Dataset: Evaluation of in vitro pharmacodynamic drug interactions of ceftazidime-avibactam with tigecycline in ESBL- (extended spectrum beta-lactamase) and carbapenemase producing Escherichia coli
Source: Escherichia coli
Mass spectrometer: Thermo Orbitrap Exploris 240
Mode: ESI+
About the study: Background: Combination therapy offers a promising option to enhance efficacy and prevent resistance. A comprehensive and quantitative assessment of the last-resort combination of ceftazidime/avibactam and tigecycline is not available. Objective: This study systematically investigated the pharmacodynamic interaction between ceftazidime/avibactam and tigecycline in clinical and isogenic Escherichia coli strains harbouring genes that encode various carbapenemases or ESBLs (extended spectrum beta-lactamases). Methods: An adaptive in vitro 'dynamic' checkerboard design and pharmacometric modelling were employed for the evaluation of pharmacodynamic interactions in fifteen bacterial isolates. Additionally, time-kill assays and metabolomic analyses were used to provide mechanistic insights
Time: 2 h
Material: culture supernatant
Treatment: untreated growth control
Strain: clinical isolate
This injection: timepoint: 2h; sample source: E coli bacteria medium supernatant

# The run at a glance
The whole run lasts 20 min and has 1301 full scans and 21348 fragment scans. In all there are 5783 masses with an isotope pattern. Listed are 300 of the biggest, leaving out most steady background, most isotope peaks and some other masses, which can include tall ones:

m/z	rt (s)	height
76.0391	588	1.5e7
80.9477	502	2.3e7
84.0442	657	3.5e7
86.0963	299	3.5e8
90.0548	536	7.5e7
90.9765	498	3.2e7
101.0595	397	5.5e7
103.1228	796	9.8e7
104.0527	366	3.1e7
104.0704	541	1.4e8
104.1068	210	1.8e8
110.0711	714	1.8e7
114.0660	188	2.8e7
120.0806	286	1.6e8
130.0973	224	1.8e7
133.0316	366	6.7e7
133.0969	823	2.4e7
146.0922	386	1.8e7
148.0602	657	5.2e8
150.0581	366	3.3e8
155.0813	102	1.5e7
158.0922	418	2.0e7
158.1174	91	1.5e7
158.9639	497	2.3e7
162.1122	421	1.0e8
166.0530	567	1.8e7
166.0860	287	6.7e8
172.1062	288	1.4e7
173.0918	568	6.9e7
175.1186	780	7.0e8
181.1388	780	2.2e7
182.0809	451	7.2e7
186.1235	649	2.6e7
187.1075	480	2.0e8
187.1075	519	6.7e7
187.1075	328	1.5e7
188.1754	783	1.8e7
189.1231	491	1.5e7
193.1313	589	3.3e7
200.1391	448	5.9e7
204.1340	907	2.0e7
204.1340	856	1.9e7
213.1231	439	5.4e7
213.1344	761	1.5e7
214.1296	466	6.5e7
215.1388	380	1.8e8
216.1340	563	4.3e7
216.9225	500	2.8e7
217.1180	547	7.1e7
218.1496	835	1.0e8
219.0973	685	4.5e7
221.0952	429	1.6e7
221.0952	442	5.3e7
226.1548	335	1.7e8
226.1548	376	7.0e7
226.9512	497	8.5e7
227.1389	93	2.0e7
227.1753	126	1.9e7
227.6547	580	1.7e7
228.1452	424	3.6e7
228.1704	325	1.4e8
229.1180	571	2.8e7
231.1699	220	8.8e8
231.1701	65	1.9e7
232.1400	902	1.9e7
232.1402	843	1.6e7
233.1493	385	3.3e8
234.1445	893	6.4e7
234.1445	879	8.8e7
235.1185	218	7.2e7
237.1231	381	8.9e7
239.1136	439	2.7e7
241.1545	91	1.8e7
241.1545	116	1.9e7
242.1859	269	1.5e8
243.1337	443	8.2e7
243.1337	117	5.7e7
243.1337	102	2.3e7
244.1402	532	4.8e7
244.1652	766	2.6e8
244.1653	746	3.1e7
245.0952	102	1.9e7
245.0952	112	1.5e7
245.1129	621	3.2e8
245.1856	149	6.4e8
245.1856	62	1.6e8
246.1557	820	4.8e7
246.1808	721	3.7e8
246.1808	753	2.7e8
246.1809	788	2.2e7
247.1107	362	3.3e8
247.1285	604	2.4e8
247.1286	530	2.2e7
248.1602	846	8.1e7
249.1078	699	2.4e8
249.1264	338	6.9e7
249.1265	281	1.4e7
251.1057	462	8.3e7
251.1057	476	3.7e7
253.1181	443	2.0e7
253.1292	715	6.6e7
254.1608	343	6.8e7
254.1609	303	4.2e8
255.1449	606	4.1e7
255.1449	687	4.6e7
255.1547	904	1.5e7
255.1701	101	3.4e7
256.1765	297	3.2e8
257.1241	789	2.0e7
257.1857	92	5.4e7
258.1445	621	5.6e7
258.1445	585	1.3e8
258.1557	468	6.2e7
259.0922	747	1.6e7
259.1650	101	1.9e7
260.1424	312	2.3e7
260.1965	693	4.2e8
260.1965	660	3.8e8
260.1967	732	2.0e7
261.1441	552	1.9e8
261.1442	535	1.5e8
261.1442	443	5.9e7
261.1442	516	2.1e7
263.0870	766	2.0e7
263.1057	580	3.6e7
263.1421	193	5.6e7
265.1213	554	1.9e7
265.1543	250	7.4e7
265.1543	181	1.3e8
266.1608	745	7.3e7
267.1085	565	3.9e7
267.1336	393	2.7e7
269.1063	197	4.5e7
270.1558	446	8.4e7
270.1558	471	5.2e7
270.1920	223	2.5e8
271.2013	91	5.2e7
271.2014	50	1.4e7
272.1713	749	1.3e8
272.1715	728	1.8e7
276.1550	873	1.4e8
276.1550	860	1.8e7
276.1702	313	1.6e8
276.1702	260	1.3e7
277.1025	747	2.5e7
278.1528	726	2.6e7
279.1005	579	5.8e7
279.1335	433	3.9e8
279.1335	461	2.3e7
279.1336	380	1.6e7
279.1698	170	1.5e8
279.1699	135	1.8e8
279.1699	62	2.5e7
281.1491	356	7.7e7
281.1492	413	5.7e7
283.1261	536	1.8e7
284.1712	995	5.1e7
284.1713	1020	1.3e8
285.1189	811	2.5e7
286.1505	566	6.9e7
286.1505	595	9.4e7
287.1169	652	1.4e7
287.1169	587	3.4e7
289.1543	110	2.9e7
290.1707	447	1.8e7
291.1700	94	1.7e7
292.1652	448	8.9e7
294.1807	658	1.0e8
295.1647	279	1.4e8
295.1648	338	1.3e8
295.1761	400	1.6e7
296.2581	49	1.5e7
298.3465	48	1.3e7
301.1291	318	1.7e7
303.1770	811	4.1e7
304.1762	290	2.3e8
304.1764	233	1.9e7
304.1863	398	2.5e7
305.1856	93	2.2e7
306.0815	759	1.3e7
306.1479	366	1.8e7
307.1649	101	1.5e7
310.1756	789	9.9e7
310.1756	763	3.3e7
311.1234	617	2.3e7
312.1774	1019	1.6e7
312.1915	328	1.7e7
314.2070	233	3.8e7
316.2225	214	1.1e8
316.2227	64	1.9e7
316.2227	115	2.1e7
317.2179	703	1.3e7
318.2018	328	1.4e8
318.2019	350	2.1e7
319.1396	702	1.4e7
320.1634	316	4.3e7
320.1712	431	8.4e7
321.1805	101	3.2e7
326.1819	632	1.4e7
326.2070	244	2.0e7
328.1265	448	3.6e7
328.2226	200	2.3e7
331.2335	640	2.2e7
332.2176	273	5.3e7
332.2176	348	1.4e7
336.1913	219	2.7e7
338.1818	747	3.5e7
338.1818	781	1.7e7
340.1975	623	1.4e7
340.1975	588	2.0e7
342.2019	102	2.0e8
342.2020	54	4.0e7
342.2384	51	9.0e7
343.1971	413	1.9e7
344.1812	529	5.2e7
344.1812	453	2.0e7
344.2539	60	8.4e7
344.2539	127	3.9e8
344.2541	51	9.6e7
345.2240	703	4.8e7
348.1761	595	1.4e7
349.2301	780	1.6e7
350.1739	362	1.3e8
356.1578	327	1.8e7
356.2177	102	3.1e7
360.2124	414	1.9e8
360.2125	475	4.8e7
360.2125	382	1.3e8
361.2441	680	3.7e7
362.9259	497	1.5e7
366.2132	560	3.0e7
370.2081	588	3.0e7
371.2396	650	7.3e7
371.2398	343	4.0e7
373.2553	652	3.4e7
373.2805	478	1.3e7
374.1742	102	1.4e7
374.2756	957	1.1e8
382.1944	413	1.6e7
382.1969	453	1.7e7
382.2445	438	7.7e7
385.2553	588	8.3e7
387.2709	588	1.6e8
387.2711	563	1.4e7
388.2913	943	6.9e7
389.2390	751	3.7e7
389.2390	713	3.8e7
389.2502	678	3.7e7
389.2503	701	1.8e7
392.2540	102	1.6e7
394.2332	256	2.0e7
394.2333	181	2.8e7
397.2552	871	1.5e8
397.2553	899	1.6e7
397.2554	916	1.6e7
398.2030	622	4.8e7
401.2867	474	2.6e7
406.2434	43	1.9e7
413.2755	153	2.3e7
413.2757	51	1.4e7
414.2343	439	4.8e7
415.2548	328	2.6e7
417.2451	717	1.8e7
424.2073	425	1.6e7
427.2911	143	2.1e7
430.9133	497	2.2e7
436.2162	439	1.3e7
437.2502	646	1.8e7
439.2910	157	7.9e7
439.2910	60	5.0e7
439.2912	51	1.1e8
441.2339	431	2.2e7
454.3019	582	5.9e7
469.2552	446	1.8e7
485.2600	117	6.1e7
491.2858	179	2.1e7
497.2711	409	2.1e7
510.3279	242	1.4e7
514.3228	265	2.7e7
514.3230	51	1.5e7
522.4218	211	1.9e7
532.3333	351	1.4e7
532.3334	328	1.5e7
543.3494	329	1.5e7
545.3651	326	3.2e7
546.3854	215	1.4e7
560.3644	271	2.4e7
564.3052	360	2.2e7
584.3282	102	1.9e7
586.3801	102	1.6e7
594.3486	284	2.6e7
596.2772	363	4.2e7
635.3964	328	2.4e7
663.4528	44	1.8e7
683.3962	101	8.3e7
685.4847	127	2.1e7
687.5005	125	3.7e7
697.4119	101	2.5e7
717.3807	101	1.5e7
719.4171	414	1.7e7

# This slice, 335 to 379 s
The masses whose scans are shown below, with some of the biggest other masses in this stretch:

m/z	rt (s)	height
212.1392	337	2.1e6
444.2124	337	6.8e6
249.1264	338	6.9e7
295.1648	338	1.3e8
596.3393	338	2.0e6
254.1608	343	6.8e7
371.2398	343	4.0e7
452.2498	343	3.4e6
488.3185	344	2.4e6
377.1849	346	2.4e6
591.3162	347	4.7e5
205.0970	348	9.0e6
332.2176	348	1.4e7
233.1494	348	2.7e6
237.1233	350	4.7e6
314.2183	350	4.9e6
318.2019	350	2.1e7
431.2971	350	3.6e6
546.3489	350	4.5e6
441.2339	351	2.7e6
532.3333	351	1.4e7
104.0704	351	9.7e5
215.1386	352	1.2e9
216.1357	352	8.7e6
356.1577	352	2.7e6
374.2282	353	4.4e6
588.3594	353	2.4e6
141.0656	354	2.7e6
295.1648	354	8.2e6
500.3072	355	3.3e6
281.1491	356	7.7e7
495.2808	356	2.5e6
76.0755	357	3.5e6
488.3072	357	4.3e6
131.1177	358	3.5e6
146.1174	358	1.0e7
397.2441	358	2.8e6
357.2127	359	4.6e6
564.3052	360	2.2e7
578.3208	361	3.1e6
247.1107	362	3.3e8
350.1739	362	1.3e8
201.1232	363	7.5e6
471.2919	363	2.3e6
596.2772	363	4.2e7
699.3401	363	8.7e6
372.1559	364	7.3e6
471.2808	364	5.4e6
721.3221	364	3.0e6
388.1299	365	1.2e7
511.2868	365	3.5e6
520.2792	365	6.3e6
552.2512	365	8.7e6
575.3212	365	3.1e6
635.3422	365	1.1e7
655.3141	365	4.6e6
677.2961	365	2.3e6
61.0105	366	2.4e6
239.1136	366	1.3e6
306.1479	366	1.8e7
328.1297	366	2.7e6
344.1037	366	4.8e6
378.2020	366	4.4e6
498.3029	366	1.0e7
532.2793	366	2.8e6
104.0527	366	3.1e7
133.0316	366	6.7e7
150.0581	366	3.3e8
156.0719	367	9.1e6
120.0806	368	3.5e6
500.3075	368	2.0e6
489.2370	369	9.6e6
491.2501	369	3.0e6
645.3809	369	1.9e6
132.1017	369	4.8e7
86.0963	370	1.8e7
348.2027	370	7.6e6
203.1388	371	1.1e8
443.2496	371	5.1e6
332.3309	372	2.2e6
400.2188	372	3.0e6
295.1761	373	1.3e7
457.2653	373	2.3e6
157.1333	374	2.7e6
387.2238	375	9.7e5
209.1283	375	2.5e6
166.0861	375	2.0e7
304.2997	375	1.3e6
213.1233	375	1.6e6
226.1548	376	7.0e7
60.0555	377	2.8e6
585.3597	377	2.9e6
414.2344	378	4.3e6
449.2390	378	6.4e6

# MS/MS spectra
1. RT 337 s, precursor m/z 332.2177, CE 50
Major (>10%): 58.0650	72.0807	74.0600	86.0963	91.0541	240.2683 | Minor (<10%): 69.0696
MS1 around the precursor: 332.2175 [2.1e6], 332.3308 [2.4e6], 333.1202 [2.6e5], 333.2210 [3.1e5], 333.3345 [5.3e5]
Ion C15H30N3O5+, likely [M+H]+ of C15H29N3O5; structure open.
Ranked candidates for C15H29N3O5 [M+H]+:
  Ile-Thr-Val, CCC(C)C(N)C(=O)NC(C(=O)NC(C(=O)O)C(C)C)C(C)O: 0.50
  Leu-Thr-Val, CC(C)CC(N)C(=O)NC(C(=O)NC(C(=O)O)C(C)C)C(C)O: 0.08
  other: 0.42
Annotated peaks:
  58.0650 = C3H8N+
  69.0696 = C5H9+
  72.0807 = C4H10N+
  74.0600 = C3H8NO+
  86.0963 = C5H12N+
  91.0541 = C7H7+

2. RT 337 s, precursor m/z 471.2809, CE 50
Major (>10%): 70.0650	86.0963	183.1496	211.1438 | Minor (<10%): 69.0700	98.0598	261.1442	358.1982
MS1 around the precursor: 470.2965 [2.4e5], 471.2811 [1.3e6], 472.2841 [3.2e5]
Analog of diprotin A (CCC(C)C(N)C(=O)N1CCCC1C(=O)NC(C(=O)O)C(C)CC); mass difference +129.0426, +C5H7NO3. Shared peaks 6, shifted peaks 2. Likely C22H38N4O7, observed as [M+H]+. The formula is firmer than the structure.
Annotated peaks:
  69.0700 = C5H9+
  70.0650 = C4H8N+
  86.0963 = C5H12N+
  98.0598 = C5H8NO+
  183.1496 = C10H19N2O+
  211.1438 = C11H19N2O2+
  261.1442 = C11H21N2O5+

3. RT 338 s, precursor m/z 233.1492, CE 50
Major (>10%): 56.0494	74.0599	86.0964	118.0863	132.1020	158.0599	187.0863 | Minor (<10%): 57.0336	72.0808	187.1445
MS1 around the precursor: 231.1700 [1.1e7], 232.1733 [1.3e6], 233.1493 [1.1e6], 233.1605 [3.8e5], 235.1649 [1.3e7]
Ion C10H21N2O4+, likely [M+H]+ of C10H20N2O4; structure open. Class: Carboxylic acids and derivatives.
Annotated peaks:
  56.0494 = C3H6N+ (C7H15NO4 lost)
  57.0336 = C3H5O+ (C7H16N2O3 lost)
  72.0808 = C4H10N+ (C6H11NO4 lost)
  74.0599 = C3H8NO+ (C7H13NO3 lost)
  86.0964 = C5H12N+ (C5H9NO4 lost)
  118.0863 = C5H12NO2+ (C5H9NO2 lost)
  132.1020 = C6H14NO2+ (C4H7NO2 lost)
  187.1445 = C9H19N2O2+ (CH2O2 lost)

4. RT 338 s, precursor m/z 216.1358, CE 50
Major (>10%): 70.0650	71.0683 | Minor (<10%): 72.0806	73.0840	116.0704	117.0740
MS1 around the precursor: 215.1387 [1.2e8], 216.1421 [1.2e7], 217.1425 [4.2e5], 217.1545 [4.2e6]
Small ions: 72.0806 C4H10N+, 70.0650 C4H8N+. Often a marker: 70.0650 (proline immonium); isomers are possible. The spectrum may be mixed.

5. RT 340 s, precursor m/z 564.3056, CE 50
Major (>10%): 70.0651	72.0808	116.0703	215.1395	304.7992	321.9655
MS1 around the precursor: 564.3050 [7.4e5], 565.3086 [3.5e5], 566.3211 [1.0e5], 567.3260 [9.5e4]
Small ions: 116.0703 C5H10NO2+, 72.0808 C4H10N+, 70.0651 C4H8N+. Often a marker: 70.0651 (proline immonium); isomers are possible.

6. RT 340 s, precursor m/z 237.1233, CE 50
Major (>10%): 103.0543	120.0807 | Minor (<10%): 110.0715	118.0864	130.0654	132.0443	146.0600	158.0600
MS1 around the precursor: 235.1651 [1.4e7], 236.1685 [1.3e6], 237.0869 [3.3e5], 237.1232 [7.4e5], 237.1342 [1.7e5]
Ion C12H17N2O3+, likely [M+H]+ of C12H16N2O3; structure open.
Annotated peaks:
  103.0543 = C8H7+ (C4H10N2O3 lost)
  118.0864 = C5H12NO2+ (C7H5NO lost)
  120.0807 = C8H10N+ (C4H7NO3 lost)
  130.0654 = C9H8N+ (C3H9NO3 lost)
  132.0443 = C8H6NO+ (C4H11NO2 lost)
  146.0600 = C9H8NO+ (C3H9NO2 lost)
  158.0600 = C10H8NO+

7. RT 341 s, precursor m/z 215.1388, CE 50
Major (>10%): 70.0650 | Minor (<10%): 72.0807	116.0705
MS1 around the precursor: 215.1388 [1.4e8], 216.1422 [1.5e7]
Likely H-Pro-Val-OH, CC(C)C(NC(=O)C1CCCN1)C(=O)O or a close isomer (C10H18N2O3, [M+H]+).
Annotated peaks:
  70.0650 = C4H8N+ (C6H11NO3 lost)
  72.0807 = C4H10N+ (C6H9NO3 lost)
  116.0705 = C5H10NO2+ (C5H9NO lost)

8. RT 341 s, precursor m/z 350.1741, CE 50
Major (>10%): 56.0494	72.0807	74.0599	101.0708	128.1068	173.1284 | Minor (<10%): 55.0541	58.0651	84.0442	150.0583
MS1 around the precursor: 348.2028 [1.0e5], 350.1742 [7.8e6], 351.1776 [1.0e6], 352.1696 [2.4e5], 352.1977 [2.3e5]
[M+H]+ of C14H27N3O5S; a weak lead is Thr-Val-Met, CSCCC(NC(=O)C(NC(=O)C(N)C(C)O)C(C)C)C(=O)O or something close to it.
Annotated peaks:
  55.0541 = C4H7+
  56.0494 = C3H6N+
  58.0651 = C3H8N+
  72.0807 = C4H10N+
  74.0599 = C3H8NO+
  84.0442 = C4H6NO+
  101.0708 = C4H9N2O+
  128.1068 = C7H14NO+
  150.0583 = C5H12NO2S+
  173.1284 = C8H17N2O2+ (C6H11NO3S lost)

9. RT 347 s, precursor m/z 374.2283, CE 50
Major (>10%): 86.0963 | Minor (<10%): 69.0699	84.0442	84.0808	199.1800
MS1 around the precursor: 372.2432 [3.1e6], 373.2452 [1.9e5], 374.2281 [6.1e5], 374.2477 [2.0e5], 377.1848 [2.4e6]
[M+H]+ of C17H31N3O6; a weak lead is Ile-Ile-Glu, CCC(C)C(N)C(=O)NC(C(=O)NC(CCC(=O)O)C(=O)O)C(C)CC or something close to it.
Ranked candidates for C17H31N3O6 [M+H]+:
  Ile-Ile-Glu, CCC(C)C(N)C(=O)NC(C(=O)NC(CCC(=O)O)C(=O)O)C(C)CC: 0.16
  Leu-Leu-Glu, CC(C)CC(N)C(=O)NC(CC(C)C)C(=O)NC(CCC(=O)O)C(=O)O: 0.10
  Ile-Leu-Glu, CCC(C)C(N)C(=O)NC(CC(C)C)C(=O)NC(CCC(=O)O)C(=O)O: 0.07
  Leu-Ile-Glu, CCC(C)C(NC(=O)C(N)CC(C)C)C(=O)NC(CCC(=O)O)C(=O)O: 0.05
  other: 0.62
Annotated peaks:
  69.0699 = C5H9+
  84.0442 = C4H6NO+
  84.0808 = C5H10N+
  86.0963 = C5H12N+
  199.1800 = C11H23N2O+ (C6H9NO5 lost)

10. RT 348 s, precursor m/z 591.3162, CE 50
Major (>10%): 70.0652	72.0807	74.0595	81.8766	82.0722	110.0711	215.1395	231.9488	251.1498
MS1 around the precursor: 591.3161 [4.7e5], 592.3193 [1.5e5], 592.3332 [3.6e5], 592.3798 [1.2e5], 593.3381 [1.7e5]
Small ions: 110.0711 C5H8N3+, 74.0595 C3H8NO+, 72.0807 C4H10N+, 70.0652 C4H8N+. Often a marker: 110.0711 (histidine immonium), 70.0652 (proline immonium); isomers are possible.

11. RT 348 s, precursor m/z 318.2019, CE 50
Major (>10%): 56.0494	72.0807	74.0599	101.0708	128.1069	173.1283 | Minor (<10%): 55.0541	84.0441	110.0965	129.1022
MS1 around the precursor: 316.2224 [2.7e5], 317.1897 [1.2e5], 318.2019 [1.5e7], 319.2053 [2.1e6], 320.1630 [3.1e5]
[M+H]+ of C14H27N3O5; a weak lead is Thr-Val-Val, CC(C)C(NC(=O)C(NC(=O)C(N)C(C)O)C(C)C)C(=O)O or something close to it. Class: Polypeptides.
Annotated peaks:
  55.0541 = C4H7+
  56.0494 = C3H6N+
  72.0807 = C4H10N+
  74.0599 = C3H8NO+
  84.0441 = C4H6NO+
  101.0708 = C4H9N2O+
  110.0965 = C7H12N+
  128.1069 = C7H14NO+ (C7H14N2O4 lost)
  129.1022 = C6H13N2O+ (C8H15NO4 lost)
  173.1283 = C8H17N2O2+ (C6H11NO3 lost)

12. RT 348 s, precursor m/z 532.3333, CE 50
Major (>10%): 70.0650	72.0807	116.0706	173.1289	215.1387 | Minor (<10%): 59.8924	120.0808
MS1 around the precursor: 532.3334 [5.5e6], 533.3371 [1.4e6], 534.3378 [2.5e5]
Small ions: 120.0808 C8H10N+, 116.0706 C5H10NO2+, 72.0807 C4H10N+, 70.0650 C4H8N+. Often a marker: 70.0650 (proline immonium); isomers are possible.

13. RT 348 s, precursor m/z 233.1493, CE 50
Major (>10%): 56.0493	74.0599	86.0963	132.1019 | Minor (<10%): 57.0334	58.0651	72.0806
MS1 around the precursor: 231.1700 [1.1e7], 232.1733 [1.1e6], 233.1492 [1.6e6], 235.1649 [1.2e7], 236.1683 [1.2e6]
Ion C10H21N2O4+, likely [M+H]+ of C10H20N2O4; structure open. Class: Carboxylic acids and derivatives.
Annotated peaks:
  56.0493 = C3H6N+ (C7H15NO4 lost)
  57.0334 = C3H5O+ (C7H16N2O3 lost)
  58.0651 = C3H8N+ (C7H13NO4 lost)
  72.0806 = C4H10N+ (C6H11NO4 lost)
  74.0599 = C3H8NO+ (C7H13NO3 lost)
  86.0963 = C5H12N+ (C5H9NO4 lost)
  132.1019 = C6H14NO2+ (C4H7NO2 lost)

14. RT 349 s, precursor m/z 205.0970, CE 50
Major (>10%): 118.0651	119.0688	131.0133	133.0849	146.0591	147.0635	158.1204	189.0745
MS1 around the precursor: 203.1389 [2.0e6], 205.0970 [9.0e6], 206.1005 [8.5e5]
Composition C11H13N2O2+; not identified further. Some main peaks are unassigned, so the spectrum may be mixed.

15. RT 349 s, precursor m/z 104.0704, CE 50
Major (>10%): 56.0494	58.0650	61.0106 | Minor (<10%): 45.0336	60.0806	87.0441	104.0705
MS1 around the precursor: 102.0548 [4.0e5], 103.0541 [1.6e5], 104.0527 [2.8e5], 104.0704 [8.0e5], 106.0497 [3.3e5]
Ion C4H10NO2+, likely [M+H]+ of C4H9NO2; structure open.
Ranked candidates for C4H9NO2 [M+H]+:
  (3-aminooxetan-3-yl)methanol, NC1(CO)COC1: 0.11
  other: 0.89
Annotated peaks:
  45.0336 = C2H5O+ (C2H5NO lost)
  56.0494 = C3H6N+ (CH4O2 lost)
  58.0650 = C3H8N+ (CH2O2 lost)
  60.0806 = C3H10N+ (CO2 lost)
  87.0441 = C4H7O2+ (NH3 lost)
  104.0705 = C4H10NO2+ (precursor)

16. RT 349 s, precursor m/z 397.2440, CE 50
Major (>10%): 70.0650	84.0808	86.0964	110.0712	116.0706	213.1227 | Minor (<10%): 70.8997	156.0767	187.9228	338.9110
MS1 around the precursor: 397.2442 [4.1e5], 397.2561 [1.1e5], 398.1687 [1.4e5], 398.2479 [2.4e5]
Small ions: 156.0767 C6H10N3O2+, 116.0706 C5H10NO2+, 110.0712 C5H8N3+, 86.0964 C5H12N+, 84.0808 C5H10N+, 70.0650 C4H8N+. Often a marker: 86.0964 (leucine or isoleucine immonium), 70.0650 (proline immonium); isomers are possible.

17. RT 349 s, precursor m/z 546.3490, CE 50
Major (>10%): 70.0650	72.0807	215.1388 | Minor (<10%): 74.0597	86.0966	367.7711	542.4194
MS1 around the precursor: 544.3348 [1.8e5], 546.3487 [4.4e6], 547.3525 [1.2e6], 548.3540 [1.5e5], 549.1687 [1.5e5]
Small ions: 86.0966 C5H12N+, 74.0597 C3H8NO+, 72.0807 C4H10N+, 70.0650 C4H8N+. Often a marker: 70.0650 (proline immonium); isomers are possible.

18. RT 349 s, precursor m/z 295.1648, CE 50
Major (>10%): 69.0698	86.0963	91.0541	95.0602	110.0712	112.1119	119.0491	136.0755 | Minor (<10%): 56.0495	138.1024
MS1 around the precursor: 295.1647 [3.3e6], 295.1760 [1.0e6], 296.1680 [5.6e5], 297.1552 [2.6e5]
[M+H]+ of C15H22N2O4; a weak lead is H-Tyr-Ile-OH, CCC(C)C(NC(=O)C(N)Cc1ccc(O)cc1)C(=O)O or something close to it. Class: Carboxylic acids and derivatives.
Ranked candidates for C15H22N2O4 [M+H]+:
  H-Tyr-Ile-OH, CCC(C)C(NC(=O)C(N)Cc1ccc(O)cc1)C(=O)O: 0.25
  H-Tyr-Leu-OH, CC(C)CC(NC(=O)C(N)Cc1ccc(O)cc1)C(=O)O: 0.07
  other: 0.68
Annotated peaks:
  56.0495 = C3H6N+
  69.0698 = C5H9+
  86.0963 = C5H12N+
  91.0541 = C7H7+
  95.0602 = C5H7N2+
  112.1119 = C7H14N+ (C8H9NO4 lost)
  119.0491 = C8H7O+ (C7H16N2O3 lost)
  136.0755 = C8H10NO+ (C7H13NO3 lost)

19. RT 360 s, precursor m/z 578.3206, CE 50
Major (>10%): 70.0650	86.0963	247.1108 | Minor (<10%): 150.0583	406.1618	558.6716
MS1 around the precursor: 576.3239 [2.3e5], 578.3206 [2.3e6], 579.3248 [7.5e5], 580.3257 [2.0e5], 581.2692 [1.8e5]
Small ions: 86.0963 C5H12N+, 70.0650 C4H8N+. Often a marker: 70.0650 (proline immonium); isomers are possible.

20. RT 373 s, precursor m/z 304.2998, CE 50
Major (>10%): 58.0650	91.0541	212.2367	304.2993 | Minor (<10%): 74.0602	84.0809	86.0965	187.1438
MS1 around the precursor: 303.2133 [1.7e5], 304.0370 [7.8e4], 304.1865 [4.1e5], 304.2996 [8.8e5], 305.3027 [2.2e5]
Composition C21H38N+; not identified further. Class: Benzene and substituted derivatives.
Annotated peaks:
  58.0650 = C3H8N+
  84.0809 = C5H10N+
  86.0965 = C5H12N+
  91.0541 = C7H7+
  212.2367 = C14H30N+ (C7H8 lost)
  304.2993 = C21H38N+ (precursor)

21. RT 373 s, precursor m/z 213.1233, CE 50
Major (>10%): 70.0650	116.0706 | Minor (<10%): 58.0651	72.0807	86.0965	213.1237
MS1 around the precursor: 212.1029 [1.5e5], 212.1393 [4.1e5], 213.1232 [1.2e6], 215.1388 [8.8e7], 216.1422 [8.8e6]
Ion C10H17N2O3+, likely [M+H]+ of C10H16N2O3; structure open.
Ranked candidates for C10H16N2O3 [M+H]+:
  Pro-Pro, O=C(O)C1CCCN1C(=O)C1CCCN1: 0.55
  other: 0.45
Annotated peaks:
  58.0651 = C3H8N+ (C7H9NO3 lost)
  70.0650 = C4H8N+ (C6H9NO3 lost)
  72.0807 = C4H10N+ (C6H7NO3 lost)
  86.0965 = C5H12N+ (C5H5NO3 lost)
  116.0706 = C5H10NO2+ (C5H7NO lost)
  213.1237 = C10H17N2O3+ (precursor)

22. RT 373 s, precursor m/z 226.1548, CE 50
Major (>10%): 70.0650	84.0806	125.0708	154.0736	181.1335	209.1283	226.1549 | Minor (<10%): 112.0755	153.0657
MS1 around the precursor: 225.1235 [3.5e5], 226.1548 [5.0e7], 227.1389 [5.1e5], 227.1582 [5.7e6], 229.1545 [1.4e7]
Composition C11H20N3O2+; not identified further. Class: Carboxylic acids and derivatives.
Annotated peaks:
  70.0650 = C4H8N+ (C7H12N2O2 lost)
  84.0806 = C5H10N+ (C6H10N2O2 lost)
  112.0755 = C6H10NO+ (C5H10N2O lost)
  125.0708 = C6H9N2O+ (C5H11NO lost)
  153.0657 = C7H9N2O2+ (C4H11N lost)
  154.0736 = C7H10N2O2+•
  181.1335 = C10H17N2O+ (CH3NO lost)
  209.1283 = C11H17N2O2+ (NH3 lost)
  226.1549 = C11H20N3O2+ (precursor)

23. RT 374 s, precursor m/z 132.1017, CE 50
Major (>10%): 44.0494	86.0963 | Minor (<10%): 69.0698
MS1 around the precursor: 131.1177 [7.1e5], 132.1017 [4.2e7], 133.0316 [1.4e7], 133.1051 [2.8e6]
Level 3: C6H13NO2 | [M+H]+ | Leucine or isomer | CC(C)CC(N)C(=O)O The isomer Norleucine (CCCCC(N)C(=O)O) fits about as well.
Annotated peaks:
  44.0494 = C2H6N+ (C4H8O2 lost)
  69.0698 = C5H9+ (CH5NO2 lost)
  86.0963 = C5H12N+ (CH2O2 lost)

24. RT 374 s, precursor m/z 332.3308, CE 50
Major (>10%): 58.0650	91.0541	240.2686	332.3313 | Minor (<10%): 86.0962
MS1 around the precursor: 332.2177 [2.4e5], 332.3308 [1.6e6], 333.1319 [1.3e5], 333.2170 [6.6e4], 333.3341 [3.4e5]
Composition C23H42N+; not identified further. Class: Benzene and substituted derivatives.
Annotated peaks:
  58.0650 = C3H8N+
  86.0962 = C5H12N+
  91.0541 = C7H7+
  240.2686 = C16H34N+ (C7H8 lost)
  332.3313 = C23H42N+ (precursor)

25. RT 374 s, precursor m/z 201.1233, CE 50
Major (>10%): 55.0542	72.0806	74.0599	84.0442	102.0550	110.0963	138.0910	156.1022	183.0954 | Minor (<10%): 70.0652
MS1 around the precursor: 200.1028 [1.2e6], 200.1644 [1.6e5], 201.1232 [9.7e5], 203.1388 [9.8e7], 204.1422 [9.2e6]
Composition C9H17N2O3+; not identified further. Class: Carboxylic acids and derivatives.
Annotated peaks:
  55.0542 = C4H7+ (C5H10N2O3 lost)
  70.0652 = C4H8N+ (C5H9NO3 lost)
  72.0806 = C4H10N+ (C5H7NO3 lost)
  74.0599 = C3H8NO+ (C6H9NO2 lost)
  84.0442 = C4H6NO+ (C5H11NO2 lost)
  102.0550 = C4H8NO2+ (C5H9NO lost)
  110.0963 = C7H12N+ (C2H5NO3 lost)
  138.0910 = C8H12NO+ (CH5NO2 lost)
  156.1022 = C8H14NO2+ (CH3NO lost)

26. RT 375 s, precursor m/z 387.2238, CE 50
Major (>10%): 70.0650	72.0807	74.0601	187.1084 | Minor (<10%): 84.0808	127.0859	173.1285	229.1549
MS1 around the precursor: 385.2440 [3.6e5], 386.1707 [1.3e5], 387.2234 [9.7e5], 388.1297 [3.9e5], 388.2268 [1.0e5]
Ion C17H31N4O6+, likely [M+H]+ of C17H30N4O6; structure open.
Ranked candidates for C17H30N4O6 [M+H]+:
  CC(NC(=O)C1CCCN1C(=O)C(NC(=O)C(N)C(C)O)C(C)C)C(=O)O (in silico): 0.18
  CC(C)C(NC(=O)C(N)C(C)O)C(=O)N1CCCC1C(=O)N(C)CC(=O)O: 0.06
  other: 0.76
Annotated peaks:
  70.0650 = C4H8N+
  72.0807 = C4H10N+
  74.0601 = C3H8NO+
  84.0808 = C5H10N+
  127.0859 = C6H11N2O+
  173.1285 = C8H17N2O2+
  187.1084 = C8H15N2O3+
  229.1549 = C11H21N2O3+ (C6H10N2O3 lost)

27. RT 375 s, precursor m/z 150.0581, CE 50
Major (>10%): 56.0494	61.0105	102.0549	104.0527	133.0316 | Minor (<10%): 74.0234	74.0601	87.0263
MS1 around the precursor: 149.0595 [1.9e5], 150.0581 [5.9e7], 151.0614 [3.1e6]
Level 2: Methionine | C5H11NO2S | [M+H]+ | CSCCC(N)C(=O)O.
Annotated peaks:
  56.0494 = C3H6N+ (C2H6O2S lost)
  61.0105 = C2H5S+ (C3H7NO2 lost)
  74.0234 = C2H4NO2+ (C3H8S lost)
  74.0601 = C3H8NO+ (C2H4OS lost)
  87.0263 = C4H7S+ (CH5NO2 lost)
  102.0549 = C4H8NO2+ (CH4S lost)
  104.0527 = C4H10NS+ (CH2O2 lost)
  133.0316 = C5H9O2S+ (NH3 lost)

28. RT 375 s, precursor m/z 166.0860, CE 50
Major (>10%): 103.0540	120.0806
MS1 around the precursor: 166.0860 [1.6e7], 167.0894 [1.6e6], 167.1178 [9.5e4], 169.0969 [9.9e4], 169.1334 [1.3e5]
Neutral formula C9H11NO2 ([M+H]+); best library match Phenylalanine, SMILES NC(Cc1ccccc1)C(=O)O. Belongs to Organic acids and derivatives > Carboxylic acids and derivatives.
Annotated peaks:
  103.0540 = C8H7+ (CH5NO2 lost)
  120.0806 = C8H10N+ (CH2O2 lost)

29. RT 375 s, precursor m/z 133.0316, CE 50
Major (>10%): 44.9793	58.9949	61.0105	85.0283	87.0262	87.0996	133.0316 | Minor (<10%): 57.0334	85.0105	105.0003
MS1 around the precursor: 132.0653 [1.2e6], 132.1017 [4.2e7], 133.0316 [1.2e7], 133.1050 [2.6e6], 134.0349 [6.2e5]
Elutes with scan 27, and the two masses fit one molecule, C5H11NO2S, as [M+H]+ there and [M+H-NH3]+ here. So this ion is probably C5H9O2S+.
Annotated peaks:
  44.9793 = CHS+ (C4H8O2 lost)
  57.0334 = C3H5O+ (C2H4OS lost)
  58.9949 = C2H3S+ (C3H6O2 lost)
  61.0105 = C2H5S+ (C3H4O2 lost)
  85.0105 = C4H5S+ (CH4O2 lost)
  85.0283 = C4H5O2+ (CH4S lost)
  87.0262 = C4H7S+ (CH2O2 lost)
  105.0003 = C3H5O2S+ (C2H4 lost)
  133.0316 = C5H9O2S+ (precursor)

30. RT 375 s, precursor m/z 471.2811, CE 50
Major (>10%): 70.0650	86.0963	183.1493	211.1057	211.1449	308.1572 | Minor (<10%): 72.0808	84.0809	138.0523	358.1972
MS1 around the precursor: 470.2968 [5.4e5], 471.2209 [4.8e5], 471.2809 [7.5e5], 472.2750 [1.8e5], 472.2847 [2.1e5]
Best ion formula, uncertain: C22H39N4O7+.
Annotated peaks:
  70.0650 = C4H8N+
  72.0808 = C4H10N+
  84.0809 = C5H10N+
  86.0963 = C5H12N+
  183.1493 = C10H19N2O+
  211.1449 = C11H19N2O2+
  358.1972 = C16H28N3O6+ (C6H11NO lost)

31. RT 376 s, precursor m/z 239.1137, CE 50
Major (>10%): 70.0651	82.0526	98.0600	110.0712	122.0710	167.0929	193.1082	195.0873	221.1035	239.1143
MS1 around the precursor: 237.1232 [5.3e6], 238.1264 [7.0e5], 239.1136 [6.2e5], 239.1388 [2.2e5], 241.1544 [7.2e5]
Composition C10H15N4O3+; not identified further. Class: Carboxylic acids and derivatives. Possibly formed in the source.
Annotated peaks:
  70.0651 = C4H8N+ (C6H7N3O3 lost)
  98.0600 = C5H8NO+ (C5H7N3O2 lost)
  110.0712 = C5H8N3+ (C5H7NO3 lost)
  122.0710 = C6H8N3+ (C4H7NO3 lost)
  167.0929 = C7H11N4O+ (C3H4O2 lost)
  193.1082 = C9H13N4O+ (CH2O2 lost)
  195.0873 = C8H11N4O2+ (C2H4O lost)
  221.1035 = C10H13N4O2+ (H2O lost)
  239.1143 = C10H15N4O3+ (precursor)

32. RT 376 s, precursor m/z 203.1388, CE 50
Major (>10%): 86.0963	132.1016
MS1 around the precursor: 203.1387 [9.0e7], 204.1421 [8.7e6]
Ion C9H19N2O3+, likely [M+H]+ of C9H18N2O3; structure open. Class: Carboxylic acids and derivatives.
Ranked candidates for C9H18N2O3 [M+H]+:
  Ala-Ile, CCC(C)C(NC(=O)C(C)N)C(=O)O: 0.24
  Ala-Leu, CC(C)CC(NC(=O)C(C)N)C(=O)O: 0.04
  other: 0.72
Annotated peaks:
  86.0963 = C5H12N+ (C4H7NO3 lost)
  132.1016 = C6H14NO2+ (C3H5NO lost)

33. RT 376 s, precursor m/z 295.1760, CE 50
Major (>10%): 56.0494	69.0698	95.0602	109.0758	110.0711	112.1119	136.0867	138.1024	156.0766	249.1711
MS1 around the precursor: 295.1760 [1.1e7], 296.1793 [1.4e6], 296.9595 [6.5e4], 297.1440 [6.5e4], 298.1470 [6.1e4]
Ion C14H23N4O3+, likely [M+H]+ of C14H22N4O3; structure open. Class: Carboxylic acids and derivatives.
Annotated peaks:
  56.0494 = C3H6N+
  69.0698 = C5H9+
  95.0602 = C5H7N2+
  109.0758 = C6H9N2+ (C8H14N2O3 lost)
  110.0711 = C5H8N3+ (C9H15NO3 lost)
  112.1119 = C7H14N+ (C7H9N3O3 lost)
  136.0867 = C7H10N3+ (C7H13NO3 lost)
  138.1024 = C7H12N3+ (C7H11NO3 lost)
  156.0766 = C6H10N3O2+ (C8H13NO lost)
  249.1711 = C13H21N4O+ (CH2O2 lost)

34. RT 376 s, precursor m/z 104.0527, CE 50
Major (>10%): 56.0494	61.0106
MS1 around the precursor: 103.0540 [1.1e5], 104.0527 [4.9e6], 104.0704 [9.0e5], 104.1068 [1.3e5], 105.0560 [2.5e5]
Elutes with scan 27, whose fragments include this mass, so it may be a piece formed before the scan. Going by this scan only: Composition C4H10NS+; not identified further. Possibly formed in the source.
Annotated peaks:
  56.0494 = C3H6N+ (CH4S lost)
  61.0106 = C2H5S+ (C2H5N lost)

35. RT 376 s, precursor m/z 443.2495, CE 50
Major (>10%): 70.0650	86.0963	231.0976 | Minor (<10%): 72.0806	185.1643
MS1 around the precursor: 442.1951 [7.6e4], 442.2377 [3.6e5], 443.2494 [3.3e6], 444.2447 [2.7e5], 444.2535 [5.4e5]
Ion C20H35N4O7+, likely [M+H]+ of C20H34N4O7; structure open.
Ranked candidates for C20H34N4O7 [M+H]+:
  CCC(C)C(N)C(=O)NC(C(=O)N1CCCC1C(=O)NC(CC(=O)O)C(=O)O)C(C)C (in silico): 0.08
  CCC(C)C(NC(=O)C(N)C(C)C)C(=O)N1CCCC1C(=O)NC(CC(=O)O)C(=O)O (in silico): 0.03
  other: 0.89
Annotated peaks:
  70.0650 = C4H8N+
  72.0806 = C4H10N+
  86.0963 = C5H12N+
  185.1643 = C10H21N2O+
  231.0976 = C9H15N2O5+

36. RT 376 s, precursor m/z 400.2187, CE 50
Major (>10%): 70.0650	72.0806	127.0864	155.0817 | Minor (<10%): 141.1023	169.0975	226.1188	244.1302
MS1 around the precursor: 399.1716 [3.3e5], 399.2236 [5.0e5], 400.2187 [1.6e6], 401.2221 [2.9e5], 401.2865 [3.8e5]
Ion C17H30N5O6+, likely [M+H]+ of C17H29N5O6; structure open. Class: Polypeptides.
Ranked candidates for C17H29N5O6 [M+H]+:
  CC(NC(=O)C1CCCN1C(=O)CNC(=O)C(N)C(C)C)C(=O)NCC(=O)O (in silico): 0.20
  other: 0.80
Annotated peaks:
  70.0650 = C4H8N+
  72.0806 = C4H10N+
  127.0864 = C6H11N2O+
  141.1023 = C7H13N2O+
  155.0817 = C7H11N2O2+
  169.0975 = C8H13N2O2+
  226.1188 = C10H16N3O3+ (C7H14N2O3 lost)

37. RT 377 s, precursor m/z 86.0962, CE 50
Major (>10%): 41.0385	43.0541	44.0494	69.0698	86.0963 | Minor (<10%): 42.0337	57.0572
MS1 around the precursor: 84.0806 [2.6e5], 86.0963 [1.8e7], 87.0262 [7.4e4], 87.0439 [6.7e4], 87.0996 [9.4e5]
Composition C5H12N+; not identified further.
Annotated peaks:
  41.0385 = C3H5+ (C2H7N lost)
  42.0337 = C2H4N+ (C3H8 lost)
  43.0541 = C3H7+ (C2H5N lost)
  44.0494 = C2H6N+ (C3H6 lost)
  69.0698 = C5H9+ (NH3 lost)
  86.0963 = C5H12N+ (precursor)

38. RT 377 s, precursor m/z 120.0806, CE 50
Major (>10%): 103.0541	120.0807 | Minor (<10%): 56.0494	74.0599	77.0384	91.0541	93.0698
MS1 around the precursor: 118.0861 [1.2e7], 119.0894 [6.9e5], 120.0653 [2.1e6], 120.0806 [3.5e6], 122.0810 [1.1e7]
Composition C8H10N+; not identified further. Possibly formed in the source.
Annotated peaks:
  56.0494 = C3H6N+ (C5H4 lost)
  77.0384 = C6H5+ (C2H5N lost)
  91.0541 = C7H7+ (CH3N lost)
  93.0698 = C7H9+ (HCN lost)
  103.0541 = C8H7+ (NH3 lost)
  120.0807 = C8H10N+ (precursor)

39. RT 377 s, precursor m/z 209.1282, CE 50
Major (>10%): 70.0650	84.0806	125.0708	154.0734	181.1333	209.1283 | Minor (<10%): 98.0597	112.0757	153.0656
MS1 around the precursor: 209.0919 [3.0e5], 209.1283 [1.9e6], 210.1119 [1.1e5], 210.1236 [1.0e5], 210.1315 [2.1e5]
Elutes with scan 22, which has this ion among its fragments, so it may be a piece broken off in the ion source. From this scan alone: Composition C11H17N2O2+; not identified further.
Annotated peaks:
  70.0650 = C4H8N+ (C7H9NO2 lost)
  84.0806 = C5H10N+ (C6H7NO2 lost)
  98.0597 = C5H8NO+ (C6H9NO lost)
  112.0757 = C6H10NO+ (C5H7NO lost)
  125.0708 = C6H9N2O+ (C5H8O lost)
  153.0656 = C7H9N2O2+ (C4H8 lost)
  154.0734 = C7H10N2O2+•
  181.1333 = C10H17N2O+ (CO lost)
  209.1283 = C11H17N2O2+ (precursor)

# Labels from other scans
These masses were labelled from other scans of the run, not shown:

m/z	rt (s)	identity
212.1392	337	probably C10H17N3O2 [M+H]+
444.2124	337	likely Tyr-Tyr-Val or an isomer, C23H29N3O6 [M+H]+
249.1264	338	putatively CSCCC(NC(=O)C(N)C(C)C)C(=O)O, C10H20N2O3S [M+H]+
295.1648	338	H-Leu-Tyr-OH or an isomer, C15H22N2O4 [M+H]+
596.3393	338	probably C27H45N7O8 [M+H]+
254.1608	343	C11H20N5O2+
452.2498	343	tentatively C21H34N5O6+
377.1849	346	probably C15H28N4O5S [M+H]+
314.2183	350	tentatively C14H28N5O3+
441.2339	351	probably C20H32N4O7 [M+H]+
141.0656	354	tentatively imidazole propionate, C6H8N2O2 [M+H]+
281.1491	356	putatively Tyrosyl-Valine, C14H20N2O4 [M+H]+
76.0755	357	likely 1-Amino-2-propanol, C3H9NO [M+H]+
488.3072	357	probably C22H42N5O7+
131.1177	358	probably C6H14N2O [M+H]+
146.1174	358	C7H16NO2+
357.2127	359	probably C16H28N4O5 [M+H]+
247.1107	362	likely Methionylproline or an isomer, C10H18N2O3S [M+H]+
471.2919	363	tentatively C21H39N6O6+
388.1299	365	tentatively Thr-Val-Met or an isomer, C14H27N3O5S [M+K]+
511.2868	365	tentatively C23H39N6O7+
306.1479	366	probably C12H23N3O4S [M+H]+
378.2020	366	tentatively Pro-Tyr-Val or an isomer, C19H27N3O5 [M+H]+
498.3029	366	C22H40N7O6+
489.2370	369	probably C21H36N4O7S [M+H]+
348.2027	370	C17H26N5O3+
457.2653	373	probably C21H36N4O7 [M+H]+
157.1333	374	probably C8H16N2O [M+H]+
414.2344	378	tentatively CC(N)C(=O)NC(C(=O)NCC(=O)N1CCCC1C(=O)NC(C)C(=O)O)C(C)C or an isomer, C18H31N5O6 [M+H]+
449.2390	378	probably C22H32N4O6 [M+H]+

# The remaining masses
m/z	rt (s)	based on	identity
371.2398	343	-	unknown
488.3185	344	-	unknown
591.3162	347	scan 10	unknown
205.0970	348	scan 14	probably C11H13N2O2+ (the spectrum may be mixed)
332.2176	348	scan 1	probably C15H29N3O5 [M+H]+
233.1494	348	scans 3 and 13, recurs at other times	probably C10H20N2O4 [M+H]+ (perhaps background, or a peak's tail)
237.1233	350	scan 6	probably C12H16N2O3 [M+H]+
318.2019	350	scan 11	tentatively Thr-Val-Val or an isomer, C14H27N3O5 [M+H]+
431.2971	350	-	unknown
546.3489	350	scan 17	unknown
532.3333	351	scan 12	unknown
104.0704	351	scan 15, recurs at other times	probably C4H9NO2 [M+H]+ (perhaps background, or a peak's tail)
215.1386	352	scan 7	likely H-Pro-Val-OH or an isomer, C10H18N2O3 [M+H]+
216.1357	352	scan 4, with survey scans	probably an isotope peak of 215.1386
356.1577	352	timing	probably [M+K]+ of the molecule that gives 318.2019 (tentatively Thr-Val-Val or an isomer)
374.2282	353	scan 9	tentatively Ile-Ile-Glu or an isomer, C17H31N3O6 [M+H]+
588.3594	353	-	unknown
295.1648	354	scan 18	tentatively H-Tyr-Ile-OH or an isomer, C15H22N2O4 [M+H]+
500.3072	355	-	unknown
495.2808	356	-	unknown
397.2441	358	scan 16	unknown
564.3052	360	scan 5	unknown
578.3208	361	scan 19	unknown
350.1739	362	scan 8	tentatively Thr-Val-Met or an isomer, C14H27N3O5S [M+H]+
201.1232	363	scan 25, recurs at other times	C9H17N2O3+ (perhaps background, or a peak's tail)
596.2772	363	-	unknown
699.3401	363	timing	probably [2M+H]+ of the molecule that gives 350.1739 (tentatively Thr-Val-Met or an isomer)
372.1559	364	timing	probably [M+Na]+ of the molecule that gives 350.1739 (tentatively Thr-Val-Met or an isomer)
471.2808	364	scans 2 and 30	probably C22H38N4O7 [M+H]+
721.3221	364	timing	probably [2M+Na]+ of the molecule that gives 350.1739 (tentatively Thr-Val-Met or an isomer)
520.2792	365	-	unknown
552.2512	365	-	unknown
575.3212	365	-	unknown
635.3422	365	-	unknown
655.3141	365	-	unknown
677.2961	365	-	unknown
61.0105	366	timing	probably an in-source fragment of the molecule that gives 150.0581 (putatively Methionine)
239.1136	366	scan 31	C10H15N4O3+
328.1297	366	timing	probably [M+Na]+ of the molecule that gives 306.1479 (C12H23N3O4S)
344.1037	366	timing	probably [M+K]+ of the molecule that gives 306.1479 (C12H23N3O4S)
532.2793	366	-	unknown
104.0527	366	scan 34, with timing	C4H10NS+, probably an in-source fragment of the molecule that gives 150.0581 (putatively Methionine)
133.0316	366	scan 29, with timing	probably [M+H-NH3]+ of the molecule that gives 150.0581 (putatively Methionine)
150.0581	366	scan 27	putatively Methionine, C5H11NO2S [M+H]+
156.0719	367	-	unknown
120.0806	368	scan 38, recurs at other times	C8H10N+ (perhaps background, or a peak's tail)
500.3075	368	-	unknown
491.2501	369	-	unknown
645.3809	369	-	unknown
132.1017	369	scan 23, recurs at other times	tentatively Leucine or an isomer, C6H13NO2 [M+H]+ (perhaps background, or a peak's tail)
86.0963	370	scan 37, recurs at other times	C5H12N+ (perhaps background, or a peak's tail)
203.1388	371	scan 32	probably C9H18N2O3 [M+H]+
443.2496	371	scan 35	probably C20H34N4O7 [M+H]+
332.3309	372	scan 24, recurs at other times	C23H42N+ (perhaps background, or a peak's tail)
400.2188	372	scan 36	probably C17H29N5O6 [M+H]+
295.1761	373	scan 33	probably C14H22N4O3 [M+H]+
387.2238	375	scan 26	probably C17H30N4O6 [M+H]+
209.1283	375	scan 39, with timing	C11H17N2O2+, probably an in-source fragment of the molecule that gives 226.1548 (C11H20N3O2+)
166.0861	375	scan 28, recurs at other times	putatively Phenylalanine, C9H11NO2 [M+H]+ (perhaps background, or a peak's tail)
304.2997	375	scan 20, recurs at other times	C21H38N+ (perhaps background, or a peak's tail)
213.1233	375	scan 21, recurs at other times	probably C10H16N2O3 [M+H]+ (perhaps background, or a peak's tail)
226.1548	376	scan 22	C11H20N3O2+
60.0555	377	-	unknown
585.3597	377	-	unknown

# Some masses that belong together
- At 350 s, 2 masses probably come from one molecule, tentatively Thr-Val-Val or an isomer (C14H27N3O5): 318.2019 [M+H]+ and 356.1577 [M+K]+.
- At 362 s, 4 masses probably come from one molecule, tentatively Thr-Val-Met or an isomer (C14H27N3O5S): 350.1739 [M+H]+, 372.1559 [M+Na]+, 699.3401 [2M+H]+ and 721.3221 [2M+Na]+.
- At 366 s, 3 masses probably come from one molecule, C12H23N3O4S: 306.1479 [M+H]+, 328.1297 [M+Na]+ and 344.1037 [M+K]+.
- At 366 s, 4 masses probably come from one molecule, putatively Methionine (C5H11NO2S): 150.0581 [M+H]+, 133.0316 [M+H-NH3]+, 61.0105 fragment and 104.0527 fragment.